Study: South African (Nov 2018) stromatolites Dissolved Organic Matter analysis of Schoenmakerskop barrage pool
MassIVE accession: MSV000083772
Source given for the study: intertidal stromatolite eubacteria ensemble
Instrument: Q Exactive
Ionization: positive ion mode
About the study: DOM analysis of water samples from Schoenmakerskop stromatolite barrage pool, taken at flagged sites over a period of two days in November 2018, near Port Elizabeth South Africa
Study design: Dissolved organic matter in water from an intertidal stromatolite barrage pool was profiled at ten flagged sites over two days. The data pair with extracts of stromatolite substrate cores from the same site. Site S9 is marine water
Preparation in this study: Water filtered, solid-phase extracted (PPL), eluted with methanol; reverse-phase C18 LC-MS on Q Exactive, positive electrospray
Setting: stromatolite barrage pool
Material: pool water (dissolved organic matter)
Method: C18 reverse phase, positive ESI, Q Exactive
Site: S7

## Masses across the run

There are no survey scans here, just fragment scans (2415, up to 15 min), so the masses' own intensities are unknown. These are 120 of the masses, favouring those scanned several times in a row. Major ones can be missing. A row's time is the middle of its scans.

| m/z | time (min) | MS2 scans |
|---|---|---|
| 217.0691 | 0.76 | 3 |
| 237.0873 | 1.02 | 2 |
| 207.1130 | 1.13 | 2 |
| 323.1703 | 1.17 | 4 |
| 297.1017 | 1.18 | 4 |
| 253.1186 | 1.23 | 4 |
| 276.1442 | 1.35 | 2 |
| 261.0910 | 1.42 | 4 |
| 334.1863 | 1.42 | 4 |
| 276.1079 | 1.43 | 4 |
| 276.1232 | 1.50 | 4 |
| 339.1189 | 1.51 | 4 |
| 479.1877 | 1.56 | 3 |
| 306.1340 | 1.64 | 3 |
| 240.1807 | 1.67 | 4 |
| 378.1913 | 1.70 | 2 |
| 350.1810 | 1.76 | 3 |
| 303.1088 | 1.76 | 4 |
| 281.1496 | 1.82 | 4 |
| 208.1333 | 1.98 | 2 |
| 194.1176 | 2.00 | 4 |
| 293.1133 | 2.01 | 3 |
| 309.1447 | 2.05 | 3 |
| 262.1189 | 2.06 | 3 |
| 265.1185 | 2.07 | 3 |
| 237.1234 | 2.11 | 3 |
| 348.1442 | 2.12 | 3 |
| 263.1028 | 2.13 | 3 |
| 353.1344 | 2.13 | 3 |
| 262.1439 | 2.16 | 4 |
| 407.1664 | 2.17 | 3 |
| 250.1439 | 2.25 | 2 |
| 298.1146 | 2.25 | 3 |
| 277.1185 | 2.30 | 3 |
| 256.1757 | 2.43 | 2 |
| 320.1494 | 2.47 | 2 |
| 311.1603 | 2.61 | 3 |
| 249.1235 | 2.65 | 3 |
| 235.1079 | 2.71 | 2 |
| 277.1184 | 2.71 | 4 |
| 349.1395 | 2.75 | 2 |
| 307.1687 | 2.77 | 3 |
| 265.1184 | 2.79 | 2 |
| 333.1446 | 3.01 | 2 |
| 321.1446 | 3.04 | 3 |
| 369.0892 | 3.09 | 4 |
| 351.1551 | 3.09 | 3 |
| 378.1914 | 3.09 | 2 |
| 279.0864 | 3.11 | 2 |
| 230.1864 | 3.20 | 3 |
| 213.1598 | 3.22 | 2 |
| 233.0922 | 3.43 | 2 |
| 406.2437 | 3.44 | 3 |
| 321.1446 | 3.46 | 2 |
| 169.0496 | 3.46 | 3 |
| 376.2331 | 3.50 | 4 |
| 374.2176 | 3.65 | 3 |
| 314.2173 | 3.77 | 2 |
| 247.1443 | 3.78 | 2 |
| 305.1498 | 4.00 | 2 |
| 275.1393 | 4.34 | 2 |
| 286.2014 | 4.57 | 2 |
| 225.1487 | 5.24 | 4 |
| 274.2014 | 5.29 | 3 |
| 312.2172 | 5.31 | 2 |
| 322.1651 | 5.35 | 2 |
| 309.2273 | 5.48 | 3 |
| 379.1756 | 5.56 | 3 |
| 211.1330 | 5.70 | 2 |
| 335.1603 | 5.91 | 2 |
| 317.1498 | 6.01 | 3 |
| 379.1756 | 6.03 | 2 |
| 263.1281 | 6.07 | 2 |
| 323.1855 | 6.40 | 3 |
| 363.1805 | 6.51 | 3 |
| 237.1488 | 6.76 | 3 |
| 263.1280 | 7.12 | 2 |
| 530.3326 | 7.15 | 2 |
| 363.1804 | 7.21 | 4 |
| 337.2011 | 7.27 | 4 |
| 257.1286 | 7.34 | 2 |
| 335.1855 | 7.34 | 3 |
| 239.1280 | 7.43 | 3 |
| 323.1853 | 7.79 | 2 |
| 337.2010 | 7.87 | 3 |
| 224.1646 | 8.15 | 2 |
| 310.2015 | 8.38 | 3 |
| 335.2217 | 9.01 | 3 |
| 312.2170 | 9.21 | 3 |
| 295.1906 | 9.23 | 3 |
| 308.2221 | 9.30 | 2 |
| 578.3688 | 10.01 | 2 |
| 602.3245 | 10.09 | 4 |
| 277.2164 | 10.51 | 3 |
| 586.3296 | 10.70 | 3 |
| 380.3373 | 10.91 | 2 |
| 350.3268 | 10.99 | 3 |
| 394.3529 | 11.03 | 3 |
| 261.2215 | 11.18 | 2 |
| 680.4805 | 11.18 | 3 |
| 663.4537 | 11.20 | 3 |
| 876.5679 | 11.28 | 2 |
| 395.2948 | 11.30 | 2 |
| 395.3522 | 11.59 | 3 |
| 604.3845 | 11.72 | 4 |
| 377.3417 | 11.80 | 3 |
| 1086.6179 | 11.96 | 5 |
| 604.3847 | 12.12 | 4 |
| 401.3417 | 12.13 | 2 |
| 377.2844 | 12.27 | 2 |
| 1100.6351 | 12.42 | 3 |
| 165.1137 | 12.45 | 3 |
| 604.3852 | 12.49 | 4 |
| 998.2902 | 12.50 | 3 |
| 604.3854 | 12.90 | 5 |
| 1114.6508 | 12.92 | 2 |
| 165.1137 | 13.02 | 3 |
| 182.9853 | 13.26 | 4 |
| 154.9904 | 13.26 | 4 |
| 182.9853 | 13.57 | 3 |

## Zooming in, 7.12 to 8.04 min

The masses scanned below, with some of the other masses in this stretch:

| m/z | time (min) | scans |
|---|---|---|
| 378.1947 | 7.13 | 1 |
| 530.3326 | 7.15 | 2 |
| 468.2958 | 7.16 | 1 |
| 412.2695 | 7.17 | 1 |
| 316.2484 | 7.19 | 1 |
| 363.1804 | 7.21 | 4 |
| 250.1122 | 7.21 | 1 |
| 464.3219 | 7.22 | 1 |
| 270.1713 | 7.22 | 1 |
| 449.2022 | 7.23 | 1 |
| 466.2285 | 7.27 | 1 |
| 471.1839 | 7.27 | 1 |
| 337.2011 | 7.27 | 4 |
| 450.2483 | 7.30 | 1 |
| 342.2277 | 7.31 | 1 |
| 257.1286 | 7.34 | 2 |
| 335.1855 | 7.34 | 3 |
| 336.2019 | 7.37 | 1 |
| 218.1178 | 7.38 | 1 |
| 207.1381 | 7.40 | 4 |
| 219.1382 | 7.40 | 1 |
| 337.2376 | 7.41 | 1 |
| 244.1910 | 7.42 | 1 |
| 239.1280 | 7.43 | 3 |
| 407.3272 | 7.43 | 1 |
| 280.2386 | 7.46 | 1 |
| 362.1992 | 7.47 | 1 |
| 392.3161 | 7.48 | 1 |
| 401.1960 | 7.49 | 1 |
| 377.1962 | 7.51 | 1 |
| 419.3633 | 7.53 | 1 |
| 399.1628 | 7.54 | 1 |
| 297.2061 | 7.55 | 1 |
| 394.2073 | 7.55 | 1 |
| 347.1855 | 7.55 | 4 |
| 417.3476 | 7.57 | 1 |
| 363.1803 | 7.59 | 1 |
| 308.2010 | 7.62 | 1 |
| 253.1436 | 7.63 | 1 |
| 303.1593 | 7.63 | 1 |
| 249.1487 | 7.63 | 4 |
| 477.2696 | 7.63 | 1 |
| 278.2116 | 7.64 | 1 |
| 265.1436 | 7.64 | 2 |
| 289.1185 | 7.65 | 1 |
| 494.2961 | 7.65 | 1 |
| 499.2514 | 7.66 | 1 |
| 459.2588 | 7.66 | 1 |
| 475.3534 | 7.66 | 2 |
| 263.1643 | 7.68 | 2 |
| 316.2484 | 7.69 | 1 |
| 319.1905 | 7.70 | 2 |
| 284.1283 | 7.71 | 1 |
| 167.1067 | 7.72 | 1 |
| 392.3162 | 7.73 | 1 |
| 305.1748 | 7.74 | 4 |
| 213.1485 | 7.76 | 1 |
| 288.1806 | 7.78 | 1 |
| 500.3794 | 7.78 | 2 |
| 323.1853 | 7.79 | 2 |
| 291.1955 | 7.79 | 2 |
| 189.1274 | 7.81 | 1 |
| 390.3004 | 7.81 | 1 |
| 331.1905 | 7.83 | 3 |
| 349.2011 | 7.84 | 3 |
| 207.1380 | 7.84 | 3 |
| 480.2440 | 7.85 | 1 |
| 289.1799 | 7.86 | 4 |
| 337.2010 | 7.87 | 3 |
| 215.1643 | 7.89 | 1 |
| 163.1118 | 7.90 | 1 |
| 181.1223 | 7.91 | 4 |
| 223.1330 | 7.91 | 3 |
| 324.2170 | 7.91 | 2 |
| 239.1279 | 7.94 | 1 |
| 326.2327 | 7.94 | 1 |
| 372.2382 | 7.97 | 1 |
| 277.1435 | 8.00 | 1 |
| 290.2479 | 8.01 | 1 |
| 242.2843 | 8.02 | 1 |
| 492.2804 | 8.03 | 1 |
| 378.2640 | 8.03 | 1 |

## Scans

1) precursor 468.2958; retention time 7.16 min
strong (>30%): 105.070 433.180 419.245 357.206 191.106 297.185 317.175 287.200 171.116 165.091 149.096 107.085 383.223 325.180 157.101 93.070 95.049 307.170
Best ion formula, uncertain: C25H42NO7+.
Peak assignments: 383.223: C24H31O4+; 357.206: C22H29O4+; 287.200: C19H27O2+ (loss of C6H15NO5); 191.106: C12H15O2+; 171.116: C13H15+; 165.091: C10H13O2+; 157.101: C12H13+; 149.096: C10H13O+; 107.085: C8H11+; 105.070: C8H9+; 95.049: C6H7O+; 93.070: C7H9+

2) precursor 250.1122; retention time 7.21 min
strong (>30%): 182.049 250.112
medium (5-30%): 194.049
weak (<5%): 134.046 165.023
Tentatively N-(3-methylbut-2-enyl)-2-methylsulfanyl-7H-purin-6-amine, CSc1nc(NCC=C(C)C)c2[nH]cnc2n1 (C11H15N5S, [M+H]+).
Ranked candidates for C11H15N5S [M+H]+: N-(3-methylbut-2-enyl)-2-methylsulfanyl-7H-purin-6-amine, CSc1nc(NCC=C(C)C)c2[nH]cnc2n1: 0.61; none of these: 0.39
Peak assignments: 250.112: C11H16N5S+ precursor; 194.049: C7H8N5S+ (loss of C4H8); 182.049: C6H8N5S+ (loss of C5H8); 134.046: C5H4N5+ (loss of C6H12S)

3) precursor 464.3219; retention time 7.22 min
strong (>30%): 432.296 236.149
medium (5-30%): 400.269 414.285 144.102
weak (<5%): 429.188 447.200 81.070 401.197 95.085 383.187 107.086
Best ion formula, uncertain: C23H46NO8+.
Peak assignments: 432.296: C22H42NO7+ (loss of CH4O); 414.285: C22H40NO6+; 400.269: C21H38NO6+; 236.149: C10H22NO5+; 144.102: C7H14NO2+

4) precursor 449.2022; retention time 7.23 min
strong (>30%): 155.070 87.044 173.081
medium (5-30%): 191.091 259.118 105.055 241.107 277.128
Tentatively CC(O)CC(=O)OC(C)CC(=O)OC(C)CC(=O)OC(C)CC(=O)OC(C)CC(=O)O (C20H32O11, [M+H]+). Likely class: Carboxylic acids and derivatives.
Ranked candidates: CC(O)CC(=O)OC(C)CC(=O)OC(C)CC(=O)OC(C)CC(=O)OC(C)CC(=O)O as [M+H]+: 0.52; CC(O)CC(=O)OC(C)CC(=O)OCC(OC(=O)CC(C)OC(=O)CC(C)O)C(O)CO as [M+H-H2O]+: 0.06; CC(O)CC(=O)OC(C)CC(=O)OCC(O)C(O)COC(=O)CC(C)OC(=O)CC(C)O as [M+H-H2O]+: 0.05; CC(O)CC(=O)OC(C)CC(=O)OC(CO)C(CO)OC(=O)CC(C)OC(=O)CC(C)O as [M+H-H2O]+: 0.05; CC(O)CC(=O)OCC(OC(=O)CC(C)O)C(COC(=O)CC(C)O)OC(=O)CC(C)O as [M+H-H2O]+: 0.04; none of these: 0.28
Peak assignments: 277.128: C12H21O7+ (loss of C8H12O4); 259.118: C12H19O6+ (loss of C8H14O5); 241.107: C12H17O5+; 191.091: C8H15O5+; 173.081: C8H13O4+; 155.070: C8H11O3+; 105.055: C4H9O3+; 87.044: C4H7O2+

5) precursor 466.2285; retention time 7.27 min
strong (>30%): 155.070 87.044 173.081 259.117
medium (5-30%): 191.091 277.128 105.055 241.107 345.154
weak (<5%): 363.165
Appears at about the same time as scan 4, and the two masses fit one molecule, C20H32O11, as [M+H]+ there and [M+NH4]+ here. Likely CC(O)CC(=O)OC(C)CC(=O)OC(C)CC(=O)OC(C)CC(=O)OC(C)CC(=O)O (C20H32O11, [M+NH4]+). Likely class: Carboxylic acids and derivatives.
Ranked candidates for C20H32O11 [M+NH4]+: CC(O)CC(=O)OC(C)CC(=O)OC(C)CC(=O)OC(C)CC(=O)OC(C)CC(=O)O: 0.74; none of these: 0.26
Peak assignments: 363.165: C16H27O9+ (loss of C4H9NO2); 345.154: C16H25O8+ (loss of C4H11NO3); 277.128: C12H21O7+ (loss of C8H15NO4); 259.117: C12H19O6+; 241.107: C12H17O5+; 191.091: C8H15O5+; 173.081: C8H13O4+; 155.070: C8H11O3+; 105.055: C4H9O3+; 87.044: C4H7O2+

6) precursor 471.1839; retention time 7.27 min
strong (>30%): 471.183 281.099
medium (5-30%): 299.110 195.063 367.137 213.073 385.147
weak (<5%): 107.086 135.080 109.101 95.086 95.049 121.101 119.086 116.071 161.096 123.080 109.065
Appears at about the same time as scan 5, and together they fit one molecule, C20H32O11, as [M+NH4]+ there and [M+Na]+ here. Likely CC(O)CC(=O)OC(C)CC(=O)OC(C)CC(=O)OC(C)CC(=O)OC(C)CC(=O)O (C20H32O11, [M+Na]+). Likely class: Carboxylic acids and derivatives.
Ranked candidates for C20H32O11 [M+Na]+: CC(O)CC(=O)OC(C)CC(=O)OC(C)CC(=O)OC(C)CC(=O)OC(C)CC(=O)O: 0.76; none of these: 0.24
Peak assignments: 471.183: C20H32NaO11+ precursor; 385.147: C16H26NaO9+ (loss of C4H6O2); 367.137: C16H24NaO8+ (loss of C4H8O3); 299.110: C12H20NaO7+ (loss of C8H12O4); 281.099: C12H18NaO6+ (loss of C8H14O5); 213.073: C8H14NaO5+; 195.063: C8H12NaO4+; 161.096: C11H13O+; 119.086: C9H11+; 109.101: C8H13+; 109.065: C7H9O+; 107.086: C8H11+; 95.086: C7H11+; 95.049: C6H7O+

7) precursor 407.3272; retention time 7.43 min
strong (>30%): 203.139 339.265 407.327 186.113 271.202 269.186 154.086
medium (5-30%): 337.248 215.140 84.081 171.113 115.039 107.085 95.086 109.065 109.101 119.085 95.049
Best ion formula, uncertain: C24H43N2O3+.
Peak assignments: 407.327: C24H43N2O3+ precursor; 339.265: C19H35N2O3+ (loss of C5H8); 337.248: C19H33N2O3+ (loss of C5H10); 271.202: C14H27N2O3+ (loss of C10H16); 269.186: C14H25N2O3+ (loss of C10H18); 203.139: C9H19N2O3+; 186.113: C9H16NO3+; 171.113: C8H15N2O2+; 154.086: C8H12NO2+; 119.085: C9H11+; 115.039: C5H7O3+; 109.101: C8H13+; 109.065: C7H9O+; 107.085: C8H11+; 95.086: C7H11+; 95.049: C6H7O+; 84.081: C5H10N+

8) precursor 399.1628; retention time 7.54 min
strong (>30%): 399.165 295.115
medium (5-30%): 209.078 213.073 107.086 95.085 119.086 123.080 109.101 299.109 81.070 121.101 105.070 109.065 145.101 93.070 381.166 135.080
C17H28NaO9+; most likely C17H28O9 as [M+Na]+. No structure assigned.
Ranked candidates for C17H28O9 [M+Na]+: COC(=O)CC(C)OC(=O)CC(C)OC(=O)CC(C)OC(=O)CC(C)O (in silico): 0.15; none of these: 0.85
Peak assignments: 399.165: C17H28NaO9+ precursor; 299.109: C12H20NaO7+ (loss of C5H8O2); 295.115: C13H20NaO6+ (loss of C4H8O3); 213.073: C8H14NaO5+ (loss of C9H14O4); 209.078: C9H14NaO4+ (loss of C8H14O5); 119.086: C9H11+; 109.101: C8H13+; 109.065: C7H9O+; 107.086: C8H11+; 105.070: C8H9+; 95.085: C7H11+; 93.070: C7H9+; 81.070: C6H9+

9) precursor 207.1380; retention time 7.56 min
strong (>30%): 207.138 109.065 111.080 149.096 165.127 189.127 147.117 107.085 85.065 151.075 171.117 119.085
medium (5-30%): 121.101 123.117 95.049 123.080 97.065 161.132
The ion is C13H19O2+.
Ranked candidates for C13H18O2 [M+H]+: 4-Oxo-b-ionone, CC(=O)C=CC1=C(C)C(=O)CCC1(C)C: 0.06; CC1=CCC2(O1)C(C)=CC(=O)CC2(C)C: 0.04; 3,5,5-trimethyl-4-[(E)-3-oxobut-1-enyl]cyclohex-3-en-1-one, CC(=O)C=CC1=C(C)CC(=O)CC1(C)C: 0.04; none of these: 0.86
Peak assignments: 207.138: C13H19O2+ precursor; 189.127: C13H17O+ (loss of H2O); 171.117: C13H15+ (loss of 2 H2O); 165.127: C11H17O+ (loss of C2H2O); 161.132: C12H17+ (loss of CH2O2); 151.075: C9H11O2+ (loss of C4H8); 149.096: C10H13O+ (loss of C3H6O); 147.117: C11H15+ (loss of C2H4O2); 123.117: C9H15+ (loss of C4H4O2); 119.085: C9H11+ (loss of C4H8O2); 111.080: C7H11O+ (loss of C6H8O); 109.065: C7H9O+ (loss of C6H10O); 107.085: C8H11+ (loss of C5H8O2); 97.065: C6H9O+ (loss of C7H10O); 95.049: C6H7O+ (loss of C7H12O); 85.065: C5H9O+ (loss of C8H10O)

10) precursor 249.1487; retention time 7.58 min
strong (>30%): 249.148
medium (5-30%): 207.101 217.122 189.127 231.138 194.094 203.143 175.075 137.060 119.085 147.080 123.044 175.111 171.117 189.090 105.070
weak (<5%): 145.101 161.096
The ion is C15H21O3+.
Peak assignments: 249.148: C15H21O3+ precursor; 231.138: C15H19O2+ (loss of H2O); 217.122: C14H17O2+ (loss of CH4O); 207.101: C12H15O3+ (loss of C3H6); 203.143: C14H19O+ (loss of CH2O2); 194.094: C11H14O3+•; 189.127: C13H17O+ (loss of C2H4O2); 189.090: C12H13O2+ (loss of C3H8O); 175.111: C12H15O+ (loss of C3H6O2); 175.075: C11H11O2+ (loss of C4H10O); 171.117: C13H15+ (loss of C2H6O3); 161.096: C11H13O+ (loss of C4H8O2); 147.080: C10H11O+ (loss of C5H10O2); 137.060: C8H9O2+ (loss of C7H12O); 123.044: C7H7O2+ (loss of C8H14O); 119.085: C9H11+ (loss of C6H10O3); 105.070: C8H9+ (loss of C7H12O3)

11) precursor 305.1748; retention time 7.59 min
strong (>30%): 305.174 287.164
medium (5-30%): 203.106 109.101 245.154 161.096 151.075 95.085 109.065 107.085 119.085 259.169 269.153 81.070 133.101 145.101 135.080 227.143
The ion is C18H25O4+.
Peak assignments: 305.174: C18H25O4+ precursor; 287.164: C18H23O3+ (loss of H2O); 269.153: C18H21O2+ (loss of 2 H2O); 259.169: C17H23O2+ (loss of CH2O2); 245.154: C16H21O2+ (loss of C2H4O2); 227.143: C16H19O+ (loss of C2H6O3); 203.106: C13H15O2+ (loss of C5H10O2); 161.096: C11H13O+ (loss of C7H12O3); 151.075: C9H11O2+ (loss of C9H14O2); 119.085: C9H11+ (loss of C9H14O4); 109.101: C8H13+ (loss of C10H12O4); 109.065: C7H9O+ (loss of C11H16O3); 107.085: C8H11+ (loss of C10H14O4); 95.085: C7H11+; 81.070: C6H9+

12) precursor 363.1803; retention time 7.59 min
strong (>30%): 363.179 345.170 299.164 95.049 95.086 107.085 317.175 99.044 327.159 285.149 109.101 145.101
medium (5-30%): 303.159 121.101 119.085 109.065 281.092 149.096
The ion is C20H27O6+.
Peak assignments: 363.179: C20H27O6+ precursor; 345.170: C20H25O5+ (loss of H2O); 327.159: C20H23O4+ (loss of 2 H2O); 317.175: C19H25O4+ (loss of CH2O2); 303.159: C18H23O4+ (loss of C2H4O2); 299.164: C19H23O3+ (loss of CH2O2 + H2O); 285.149: C18H21O3+ (loss of C2H6O3); 149.096: C10H13O+; 119.085: C9H11+; 109.101: C8H13+; 109.065: C7H9O+; 107.085: C8H11+; 99.044: C5H7O2+; 95.086: C7H11+; 95.049: C6H7O+

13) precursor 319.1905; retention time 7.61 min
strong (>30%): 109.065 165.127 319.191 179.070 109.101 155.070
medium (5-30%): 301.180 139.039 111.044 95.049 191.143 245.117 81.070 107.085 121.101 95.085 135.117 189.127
The ion is C19H27O4+.
Peak assignments: 319.191: C19H27O4+ precursor; 301.180: C19H25O3+ (loss of H2O); 245.117: C15H17O3+ (loss of C4H10O); 191.143: C13H19O+ (loss of C6H8O3); 189.127: C13H17O+ (loss of C6H10O3); 179.070: C10H11O3+ (loss of C9H16O); 165.127: C11H17O+ (loss of C8H10O3); 155.070: C8H11O3+ (loss of C11H16O); 139.039: C7H7O3+ (loss of C12H20O); 135.117: C10H15+ (loss of C9H12O4); 111.044: C6H7O2+; 109.101: C8H13+; 109.065: C7H9O+; 107.085: C8H11+; 95.085: C7H11+; 95.049: C6H7O+; 81.070: C6H9+

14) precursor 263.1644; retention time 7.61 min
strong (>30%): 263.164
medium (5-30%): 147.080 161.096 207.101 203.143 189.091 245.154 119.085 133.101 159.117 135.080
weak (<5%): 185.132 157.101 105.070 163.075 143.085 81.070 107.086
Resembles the [M+H-H2O]+ spectrum of Walleminone (C=C1CC(O)C(O)C(C)C(=O)CC2C1CC2(C)C, m/z 235.1693); the precursor differs by +CO. Ion formula C16H23O3+. The formula is firmer than the structure.
Peak assignments: 263.164: C16H23O3+ precursor; 245.154: C16H21O2+ (loss of H2O); 207.101: C12H15O3+ (loss of C4H8); 203.143: C14H19O+ (loss of C2H4O2); 189.091: C12H13O2+ (loss of C4H10O); 163.075: C10H11O2+ (loss of C6H12O); 161.096: C11H13O+ (loss of C5H10O2); 159.117: C12H15+ (loss of C4H8O3); 157.101: C12H13+ (loss of C4H10O3); 147.080: C10H11O+ (loss of C6H12O2); 143.085: C11H11+ (loss of C5H12O3); 119.085: C9H11+ (loss of C7H12O3); 107.086: C8H11+ (loss of C8H12O3); 105.070: C8H9+ (loss of C8H14O3); 81.070: C6H9+ (loss of C10H14O3)

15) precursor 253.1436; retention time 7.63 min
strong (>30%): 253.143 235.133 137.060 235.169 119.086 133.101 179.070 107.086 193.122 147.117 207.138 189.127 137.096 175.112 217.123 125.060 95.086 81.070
The ion is C14H21O4+.
Peak assignments: 253.143: C14H21O4+ precursor; 235.133: C14H19O3+ (loss of H2O); 217.123: C14H17O2+ (loss of 2 H2O); 207.138: C13H19O2+ (loss of CH2O2); 193.122: C12H17O2+ (loss of C2H4O2); 189.127: C13H17O+ (loss of CH2O2 + H2O); 179.070: C10H11O3+ (loss of C4H10O); 175.112: C12H15O+ (loss of C2H6O3); 147.117: C11H15+ (loss of C3H6O4); 137.096: C9H13O+ (loss of C5H8O3); 137.060: C8H9O2+ (loss of C6H12O2); 125.060: C7H9O2+ (loss of C7H12O2); 119.086: C9H11+ (loss of C5H10O4); 107.086: C8H11+ (loss of C6H10O4); 95.086: C7H11+ (loss of C7H10O4); 81.070: C6H9+ (loss of C8H12O4)

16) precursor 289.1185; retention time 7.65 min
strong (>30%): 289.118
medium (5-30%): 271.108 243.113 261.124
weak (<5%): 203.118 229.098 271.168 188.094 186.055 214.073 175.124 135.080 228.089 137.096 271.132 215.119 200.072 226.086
C15H17N2O4+; most likely C15H16N2O4 as [M+H]+. No structure assigned.
Peak assignments: 289.118: C15H17N2O4+ precursor; 271.108: C15H15N2O3+ (loss of H2O); 261.124: C14H17N2O3+ (loss of CO); 243.113: C14H15N2O2+ (loss of CH2O2); 229.098: C13H13N2O2+ (loss of C2H4O2); 226.086: C14H12NO2+ (loss of CH5NO2); 215.119: C13H15N2O+ (loss of C2H2O3); 203.118: C12H15N2O+ (loss of C3H2O3); 200.072: C12H10NO2+ (loss of C3H7NO2); 188.094: C11H12N2O+•; 186.055: C11H8NO2+ (loss of C4H9NO2); 175.124: C11H15N2+ (loss of C4H2O4); 137.096: C9H13O+ (loss of C6H4N2O3)

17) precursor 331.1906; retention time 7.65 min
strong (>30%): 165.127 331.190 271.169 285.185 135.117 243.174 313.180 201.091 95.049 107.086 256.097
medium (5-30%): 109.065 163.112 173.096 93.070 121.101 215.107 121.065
The ion is C20H27O4+.
Peak assignments: 331.190: C20H27O4+ precursor; 313.180: C20H25O3+ (loss of H2O); 285.185: C19H25O2+ (loss of CH2O2); 271.169: C18H23O2+ (loss of C2H4O2); 243.174: C17H23O+ (loss of C3H4O3); 215.107: C14H15O2+ (loss of C6H12O2); 201.091: C13H13O2+ (loss of C7H14O2); 173.096: C12H13O+ (loss of C8H14O3); 165.127: C11H17O+ (loss of C9H10O3); 163.112: C11H15O+ (loss of C9H12O3); 135.117: C10H15+ (loss of C10H12O4); 121.065: C8H9O+; 109.065: C7H9O+; 107.086: C8H11+; 95.049: C6H7O+; 93.070: C7H9+

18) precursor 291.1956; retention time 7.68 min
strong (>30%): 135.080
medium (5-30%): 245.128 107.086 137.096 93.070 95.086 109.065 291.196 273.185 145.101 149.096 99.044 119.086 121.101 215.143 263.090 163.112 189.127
C18H27O3+; most likely C18H26O3 as [M+H]+. No structure assigned.
Ranked candidates for C18H26O3 [M+H]+: 15,16-bisnor-13-oxo-8(17),11Elabdadien-19-oic acid, C=C1CCC2C(C)(C(=O)O)CCCC2(C)C1C=CC(C)=O: 0.09; CC(=O)C=CC=C(C)C=CC12OC1(C)CC(O)CC2(C)C (in silico): 0.04; none of these: 0.87
Peak assignments: 291.196: C18H27O3+ precursor; 273.185: C18H25O2+ (loss of H2O); 215.143: C15H19O+ (loss of C3H8O2); 189.127: C13H17O+ (loss of C5H10O2); 163.112: C11H15O+ (loss of C7H12O2); 149.096: C10H13O+ (loss of C8H14O2); 137.096: C9H13O+ (loss of C9H14O2); 119.086: C9H11+ (loss of C9H16O3); 109.065: C7H9O+ (loss of C11H18O2); 107.086: C8H11+ (loss of C10H16O3); 99.044: C5H7O2+ (loss of C13H20O); 95.086: C7H11+ (loss of C11H16O3); 93.070: C7H9+ (loss of C11H18O3)

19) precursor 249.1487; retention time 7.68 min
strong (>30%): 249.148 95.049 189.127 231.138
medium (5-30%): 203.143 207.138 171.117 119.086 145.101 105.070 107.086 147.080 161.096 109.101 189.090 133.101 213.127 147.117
The ion is C15H21O3+. Likely class: Prenol lipids.
Peak assignments: 249.148: C15H21O3+ precursor; 231.138: C15H19O2+ (loss of H2O); 213.127: C15H17O+ (loss of 2 H2O); 207.138: C13H19O2+ (loss of C2H2O); 203.143: C14H19O+ (loss of CH2O2); 189.127: C13H17O+ (loss of C2H4O2); 189.090: C12H13O2+ (loss of C3H8O); 171.117: C13H15+ (loss of C2H6O3); 161.096: C11H13O+ (loss of C4H8O2); 147.117: C11H15+ (loss of C4H6O3); 147.080: C10H11O+ (loss of C5H10O2); 119.086: C9H11+ (loss of C6H10O3); 109.101: C8H13+ (loss of C7H8O3); 107.086: C8H11+ (loss of C7H10O3); 105.070: C8H9+ (loss of C7H12O3); 95.049: C6H7O+ (loss of C9H14O2)

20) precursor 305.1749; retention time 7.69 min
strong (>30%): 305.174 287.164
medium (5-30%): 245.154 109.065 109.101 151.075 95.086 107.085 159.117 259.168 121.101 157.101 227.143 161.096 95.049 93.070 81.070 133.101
The ion is C18H25O4+.
Peak assignments: 305.174: C18H25O4+ precursor; 287.164: C18H23O3+ (loss of H2O); 259.168: C17H23O2+ (loss of CH2O2); 245.154: C16H21O2+ (loss of C2H4O2); 227.143: C16H19O+ (loss of C2H6O3); 161.096: C11H13O+ (loss of C7H12O3); 159.117: C12H15+ (loss of C6H10O4); 157.101: C12H13+ (loss of C6H12O4); 151.075: C9H11O2+ (loss of C9H14O2); 109.101: C8H13+ (loss of C10H12O4); 109.065: C7H9O+ (loss of C11H16O3); 107.085: C8H11+ (loss of C10H14O4); 95.086: C7H11+; 95.049: C6H7O+; 93.070: C7H9+; 81.070: C6H9+

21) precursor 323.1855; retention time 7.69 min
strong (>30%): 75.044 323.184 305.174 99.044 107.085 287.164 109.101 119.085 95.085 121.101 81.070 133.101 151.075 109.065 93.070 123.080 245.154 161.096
The ion is C18H27O5+.
Peak assignments: 323.184: C18H27O5+ precursor; 305.174: C18H25O4+ (loss of H2O); 287.164: C18H23O3+ (loss of 2 H2O); 245.154: C16H21O2+ (loss of C2H6O3); 161.096: C11H13O+ (loss of C7H14O4); 151.075: C9H11O2+ (loss of C9H16O3); 119.085: C9H11+; 109.101: C8H13+; 109.065: C7H9O+; 107.085: C8H11+; 99.044: C5H7O2+; 95.085: C7H11+; 93.070: C7H9+; 81.070: C6H9+; 75.044: C3H7O2+

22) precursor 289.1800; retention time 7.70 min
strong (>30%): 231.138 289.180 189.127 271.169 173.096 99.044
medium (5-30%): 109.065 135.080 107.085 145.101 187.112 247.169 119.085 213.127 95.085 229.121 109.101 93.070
The ion is C18H25O3+.
Peak assignments: 289.180: C18H25O3+ precursor; 271.169: C18H23O2+ (loss of H2O); 247.169: C16H23O2+ (loss of C2H2O); 231.138: C15H19O2+ (loss of C3H6O); 229.121: C15H17O2+ (loss of C3H8O); 213.127: C15H17O+ (loss of C3H8O2); 189.127: C13H17O+ (loss of C5H8O2); 187.112: C13H15O+ (loss of C5H10O2); 173.096: C12H13O+ (loss of C6H12O2); 119.085: C9H11+ (loss of C9H14O3); 109.101: C8H13+ (loss of C10H12O3); 109.065: C7H9O+ (loss of C11H16O2); 107.085: C8H11+ (loss of C10H14O3); 99.044: C5H7O2+ (loss of C13H18O); 95.085: C7H11+ (loss of C11H14O3); 93.070: C7H9+ (loss of C11H16O3)

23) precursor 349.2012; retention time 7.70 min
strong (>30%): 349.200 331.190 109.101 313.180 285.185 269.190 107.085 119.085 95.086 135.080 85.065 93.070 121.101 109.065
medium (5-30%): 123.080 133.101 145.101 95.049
The ion is C20H29O5+.
Peak assignments: 349.200: C20H29O5+ precursor; 331.190: C20H27O4+ (loss of H2O); 313.180: C20H25O3+ (loss of 2 H2O); 285.185: C19H25O2+ (loss of CH2O2 + H2O); 269.190: C19H25O+ (loss of CH4O4); 119.085: C9H11+; 109.101: C8H13+; 109.065: C7H9O+; 107.085: C8H11+; 95.086: C7H11+; 95.049: C6H7O+; 93.070: C7H9+; 85.065: C5H9O+

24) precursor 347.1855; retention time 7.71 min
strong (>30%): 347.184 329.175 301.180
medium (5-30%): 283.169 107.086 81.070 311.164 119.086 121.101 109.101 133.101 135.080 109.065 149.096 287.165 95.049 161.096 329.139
The ion is C20H27O5+.
Peak assignments: 347.184: C20H27O5+ precursor; 329.175: C20H25O4+ (loss of H2O); 311.164: C20H23O3+ (loss of 2 H2O); 301.180: C19H25O3+ (loss of CH2O2); 287.165: C18H23O3+ (loss of C2H4O2); 283.169: C19H23O2+ (loss of CH2O2 + H2O); 161.096: C11H13O+ (loss of C9H14O4); 149.096: C10H13O+ (loss of C10H14O4); 119.086: C9H11+; 109.101: C8H13+; 109.065: C7H9O+; 107.086: C8H11+; 95.049: C6H7O+; 81.070: C6H9+

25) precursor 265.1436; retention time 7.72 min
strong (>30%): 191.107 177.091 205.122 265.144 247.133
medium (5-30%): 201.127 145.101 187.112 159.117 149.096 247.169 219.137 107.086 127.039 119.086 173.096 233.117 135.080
The ion is C15H21O4+.
Peak assignments: 265.144: C15H21O4+ precursor; 247.133: C15H19O3+ (loss of H2O); 233.117: C14H17O3+ (loss of CH4O); 219.137: C14H19O2+ (loss of CH2O2); 205.122: C13H17O2+ (loss of C2H4O2); 201.127: C14H17O+ (loss of CH2O2 + H2O); 191.107: C12H15O2+ (loss of C3H6O2); 187.112: C13H15O+ (loss of C2H6O3); 177.091: C11H13O2+ (loss of C4H8O2); 173.096: C12H13O+ (loss of C3H8O3); 159.117: C12H15+ (loss of C3H6O4); 149.096: C10H13O+ (loss of C5H8O3); 127.039: C6H7O3+ (loss of C9H14O); 119.086: C9H11+ (loss of C6H10O4); 107.086: C8H11+ (loss of C7H10O4)

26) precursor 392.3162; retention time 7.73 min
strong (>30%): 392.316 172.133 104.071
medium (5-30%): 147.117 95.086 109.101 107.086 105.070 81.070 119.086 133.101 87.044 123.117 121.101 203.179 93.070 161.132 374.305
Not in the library, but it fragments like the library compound (CC(NCCCC(=O)O)C1CCC2C3CCC4CC(O)CCC4(C)C3CCC12C) offset by -14.0157 = -CH2. Likely C24H41NO3, observed as [M+H]+. The link is tentative.
Peak assignments: 392.316: C24H42NO3+ precursor; 203.179: C15H23+ (loss of C9H19NO3); 161.132: C12H17+; 147.117: C11H15+; 123.117: C9H15+; 119.086: C9H11+; 109.101: C8H13+; 107.086: C8H11+; 105.070: C8H9+; 104.071: C4H10NO2+; 95.086: C7H11+; 93.070: C7H9+; 87.044: C4H7O2+; 81.070: C6H9+

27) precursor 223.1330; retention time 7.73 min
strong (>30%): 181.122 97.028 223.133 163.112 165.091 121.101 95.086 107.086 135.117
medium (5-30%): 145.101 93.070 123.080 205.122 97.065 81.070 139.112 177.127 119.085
The ion is C13H19O3+.
Peak assignments: 223.133: C13H19O3+ precursor; 205.122: C13H17O2+ (loss of H2O); 181.122: C11H17O2+ (loss of C2H2O); 177.127: C12H17O+ (loss of CH2O2); 165.091: C10H13O2+ (loss of C3H6O); 163.112: C11H15O+ (loss of C2H4O2); 139.112: C9H15O+ (loss of C4H4O2); 135.117: C10H15+ (loss of C3H4O3); 119.085: C9H11+ (loss of C4H8O3); 107.086: C8H11+ (loss of C5H8O3); 97.065: C6H9O+ (loss of C7H10O2); 97.028: C5H5O2+ (loss of C8H14O); 95.086: C7H11+ (loss of C6H8O3); 93.070: C7H9+ (loss of C6H10O3); 81.070: C6H9+ (loss of C7H10O3)

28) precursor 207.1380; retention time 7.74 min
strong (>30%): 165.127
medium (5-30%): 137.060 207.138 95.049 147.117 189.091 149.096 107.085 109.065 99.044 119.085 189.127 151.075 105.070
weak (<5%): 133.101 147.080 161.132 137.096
The ion is C13H19O2+.
Peak assignments: 207.138: C13H19O2+ precursor; 189.127: C13H17O+ (loss of H2O); 165.127: C11H17O+ (loss of C2H2O); 151.075: C9H11O2+ (loss of C4H8); 149.096: C10H13O+ (loss of C3H6O); 147.117: C11H15+ (loss of C2H4O2); 137.060: C8H9O2+ (loss of C5H10); 119.085: C9H11+ (loss of C4H8O2); 109.065: C7H9O+ (loss of C6H10O); 107.085: C8H11+ (loss of C5H8O2); 105.070: C8H9+ (loss of C5H10O2); 99.044: C5H7O2+ (loss of C8H12); 95.049: C6H7O+ (loss of C7H12O)

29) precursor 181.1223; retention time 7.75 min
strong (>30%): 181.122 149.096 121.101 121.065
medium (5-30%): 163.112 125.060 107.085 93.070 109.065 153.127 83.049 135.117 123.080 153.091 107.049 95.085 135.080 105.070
The ion is C11H17O2+.
Peak assignments: 181.122: C11H17O2+ precursor; 163.112: C11H15O+ (loss of H2O); 153.127: C10H17O+ (loss of CO); 153.091: C9H13O2+ (loss of C2H4); 149.096: C10H13O+ (loss of CH4O); 135.117: C10H15+ (loss of CH2O2); 125.060: C7H9O2+ (loss of C4H8); 121.065: C8H9O+ (loss of C3H8O); 109.065: C7H9O+ (loss of C4H8O); 107.085: C8H11+ (loss of C3H6O2); 107.049: C7H7O+ (loss of C4H10O); 105.070: C8H9+ (loss of C3H8O2); 95.085: C7H11+ (loss of C4H6O2); 93.070: C7H9+ (loss of C4H8O2); 83.049: C5H7O+ (loss of C6H10O)

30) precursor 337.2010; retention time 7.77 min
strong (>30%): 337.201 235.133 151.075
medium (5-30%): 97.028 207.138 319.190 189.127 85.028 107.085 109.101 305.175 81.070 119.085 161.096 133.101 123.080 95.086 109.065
The ion is C19H29O5+.
Peak assignments: 337.201: C19H29O5+ precursor; 319.190: C19H27O4+ (loss of H2O); 305.175: C18H25O4+ (loss of CH4O); 235.133: C14H19O3+ (loss of C5H10O2); 207.138: C13H19O2+ (loss of C6H10O3); 189.127: C13H17O+ (loss of C6H12O4); 161.096: C11H13O+ (loss of C8H16O4); 151.075: C9H11O2+ (loss of C10H18O3); 119.085: C9H11+; 109.101: C8H13+; 109.065: C7H9O+; 107.085: C8H11+; 97.028: C5H5O2+; 95.086: C7H11+; 85.028: C4H5O2+; 81.070: C6H9+

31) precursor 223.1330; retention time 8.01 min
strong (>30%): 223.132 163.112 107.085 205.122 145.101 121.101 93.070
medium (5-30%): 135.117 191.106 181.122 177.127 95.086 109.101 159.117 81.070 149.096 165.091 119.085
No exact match. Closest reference: Eremofortin B, CC(C)=C1CC2(C)C(=CC1=O)C1OC1C(O)C2C ([M+H]+ 249.1485), shifted by -26.0157 (-C2H2). That gives C13H18O3 ([M+H]+). The formula is firmer than the structure.
Peak assignments: 223.132: C13H19O3+ precursor; 205.122: C13H17O2+ (loss of H2O); 191.106: C12H15O2+ (loss of CH4O); 177.127: C12H17O+ (loss of CH2O2); 165.091: C10H13O2+ (loss of C3H6O); 163.112: C11H15O+ (loss of C2H4O2); 159.117: C12H15+ (loss of CH2O2 + H2O); 149.096: C10H13O+ (loss of C3H6O2); 135.117: C10H15+ (loss of C3H4O3); 119.085: C9H11+ (loss of C4H8O3); 109.101: C8H13+ (loss of C5H6O3); 107.085: C8H11+ (loss of C5H8O3); 95.086: C7H11+ (loss of C6H8O3); 93.070: C7H9+ (loss of C6H10O3); 81.070: C6H9+ (loss of C7H10O3)

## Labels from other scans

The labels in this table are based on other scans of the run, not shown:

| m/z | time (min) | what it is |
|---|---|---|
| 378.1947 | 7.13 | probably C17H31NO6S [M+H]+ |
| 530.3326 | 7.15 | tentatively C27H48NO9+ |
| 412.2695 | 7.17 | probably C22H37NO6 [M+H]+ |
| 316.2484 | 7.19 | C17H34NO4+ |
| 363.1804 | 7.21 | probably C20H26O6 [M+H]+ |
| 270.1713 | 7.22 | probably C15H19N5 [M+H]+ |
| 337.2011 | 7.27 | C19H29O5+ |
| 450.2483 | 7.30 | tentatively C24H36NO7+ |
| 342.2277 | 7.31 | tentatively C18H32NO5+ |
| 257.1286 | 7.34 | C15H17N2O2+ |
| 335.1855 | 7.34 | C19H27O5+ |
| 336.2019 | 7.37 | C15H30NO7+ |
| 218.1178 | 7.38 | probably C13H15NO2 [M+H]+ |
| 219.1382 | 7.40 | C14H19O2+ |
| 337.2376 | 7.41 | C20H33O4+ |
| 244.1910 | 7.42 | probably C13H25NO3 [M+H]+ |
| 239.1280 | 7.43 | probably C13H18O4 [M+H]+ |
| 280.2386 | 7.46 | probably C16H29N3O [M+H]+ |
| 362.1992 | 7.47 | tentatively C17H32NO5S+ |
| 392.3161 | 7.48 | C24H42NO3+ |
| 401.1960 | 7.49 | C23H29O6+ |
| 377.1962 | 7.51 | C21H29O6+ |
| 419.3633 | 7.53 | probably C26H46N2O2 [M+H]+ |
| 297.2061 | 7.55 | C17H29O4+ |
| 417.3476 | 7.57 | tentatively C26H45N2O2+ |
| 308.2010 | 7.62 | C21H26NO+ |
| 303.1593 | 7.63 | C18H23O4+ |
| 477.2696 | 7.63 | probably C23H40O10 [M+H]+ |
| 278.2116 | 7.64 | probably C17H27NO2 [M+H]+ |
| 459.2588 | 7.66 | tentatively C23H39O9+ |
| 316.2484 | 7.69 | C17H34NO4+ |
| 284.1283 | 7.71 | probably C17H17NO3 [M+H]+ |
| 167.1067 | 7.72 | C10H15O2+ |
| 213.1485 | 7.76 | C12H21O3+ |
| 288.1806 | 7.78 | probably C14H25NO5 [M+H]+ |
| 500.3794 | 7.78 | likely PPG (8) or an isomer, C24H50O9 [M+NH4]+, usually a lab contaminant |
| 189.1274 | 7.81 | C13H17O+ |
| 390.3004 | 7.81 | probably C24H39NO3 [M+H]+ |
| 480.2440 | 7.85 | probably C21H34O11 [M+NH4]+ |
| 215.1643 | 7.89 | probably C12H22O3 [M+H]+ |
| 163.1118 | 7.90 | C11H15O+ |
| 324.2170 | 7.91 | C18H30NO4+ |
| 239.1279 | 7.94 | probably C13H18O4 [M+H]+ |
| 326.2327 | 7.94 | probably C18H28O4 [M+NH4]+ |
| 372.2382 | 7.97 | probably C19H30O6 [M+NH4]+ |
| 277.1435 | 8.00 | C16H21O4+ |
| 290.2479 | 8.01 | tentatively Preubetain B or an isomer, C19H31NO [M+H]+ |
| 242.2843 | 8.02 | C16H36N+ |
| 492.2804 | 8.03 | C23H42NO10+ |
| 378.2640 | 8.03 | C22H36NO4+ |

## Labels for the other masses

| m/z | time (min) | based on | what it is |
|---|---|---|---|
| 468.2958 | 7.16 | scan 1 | tentatively C25H42NO7+ |
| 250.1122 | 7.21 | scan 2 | tentatively N-(3-methylbut-2-enyl)-2-methylsulfanyl-7H-purin-6-amine, C11H15N5S [M+H]+ |
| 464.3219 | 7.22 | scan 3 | tentatively C23H46NO8+ |
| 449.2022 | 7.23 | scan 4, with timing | probably [M+H]+ of the molecule that gives 466.2285 (C20H32O11) |
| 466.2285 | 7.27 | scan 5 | likely CC(O)CC(=O)OC(C)CC(=O)OC(C)CC(=O)OC(C)CC(=O)OC(C)CC(=O)O, C20H32O11 [M+NH4]+ |
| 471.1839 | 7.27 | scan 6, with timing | probably [M+Na]+ of the molecule that gives 466.2285 (C20H32O11) |
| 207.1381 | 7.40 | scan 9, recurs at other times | C13H19O2+ (perhaps background, or a peak's tail) |
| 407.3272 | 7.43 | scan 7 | tentatively C24H43N2O3+ |
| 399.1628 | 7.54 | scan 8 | probably C17H28O9 [M+Na]+ |
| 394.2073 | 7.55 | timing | probably [M+NH4]+ of the molecule that gives 399.1628 (C17H28O9) |
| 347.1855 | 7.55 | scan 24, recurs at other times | C20H27O5+ (perhaps background, or a peak's tail) |
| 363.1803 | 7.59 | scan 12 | C20H27O6+ |
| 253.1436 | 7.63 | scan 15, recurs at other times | C14H21O4+ (perhaps background, or a peak's tail) |
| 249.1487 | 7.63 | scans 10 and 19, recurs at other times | C15H21O3+ (perhaps background, or a peak's tail) |
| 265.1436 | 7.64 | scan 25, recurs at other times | C15H21O4+ (perhaps background, or a peak's tail) |
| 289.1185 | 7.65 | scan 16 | probably C15H16N2O4 [M+H]+ |
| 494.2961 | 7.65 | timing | probably [M+NH4]+ of the molecule that gives 477.2696 (C23H40O10) |
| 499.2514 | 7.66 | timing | probably [M+Na]+ of the molecule that gives 477.2696 (C23H40O10) |
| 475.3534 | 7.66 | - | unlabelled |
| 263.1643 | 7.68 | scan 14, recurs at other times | C16H23O3+ (perhaps background, or a peak's tail) |
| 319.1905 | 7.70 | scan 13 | C19H27O4+ |
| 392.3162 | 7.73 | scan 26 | probably C24H41NO3 [M+H]+ |
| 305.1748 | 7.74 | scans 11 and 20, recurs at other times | C18H25O4+ (perhaps background, or a peak's tail) |
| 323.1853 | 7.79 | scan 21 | C18H27O5+ |
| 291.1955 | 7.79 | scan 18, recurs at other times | probably C18H26O3 [M+H]+ (perhaps background, or a peak's tail) |
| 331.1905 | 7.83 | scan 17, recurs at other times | C20H27O4+ (perhaps background, or a peak's tail) |
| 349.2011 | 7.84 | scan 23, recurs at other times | C20H29O5+ (perhaps background, or a peak's tail) |
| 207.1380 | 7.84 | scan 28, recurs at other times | C13H19O2+ (perhaps background, or a peak's tail) |
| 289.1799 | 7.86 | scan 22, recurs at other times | C18H25O3+ (perhaps background, or a peak's tail) |
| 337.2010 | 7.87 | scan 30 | C19H29O5+ |
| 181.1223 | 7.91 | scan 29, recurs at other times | C11H17O2+ (perhaps background, or a peak's tail) |
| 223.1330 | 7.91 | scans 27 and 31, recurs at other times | probably C13H18O3 [M+H]+ (perhaps background, or a peak's tail) |

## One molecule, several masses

- At 7.27 min, 3 masses probably come from one molecule, likely CC(O)CC(=O)OC(C)CC(=O)OC(C)CC(=O)OC(C)CC(=O)OC(C)CC(=O)O (C20H32O11): 466.2285 [M+NH4]+, 449.2022 [M+H]+ and 471.1839 [M+Na]+.
- At 7.54 min, 2 masses probably come from one molecule, C17H28O9: 399.1628 [M+Na]+ and 394.2073 [M+NH4]+.
- At 7.63 min, 3 masses probably come from one molecule, C23H40O10: 477.2696 [M+H]+, 499.2514 [M+Na]+ and 494.2961 [M+NH4]+.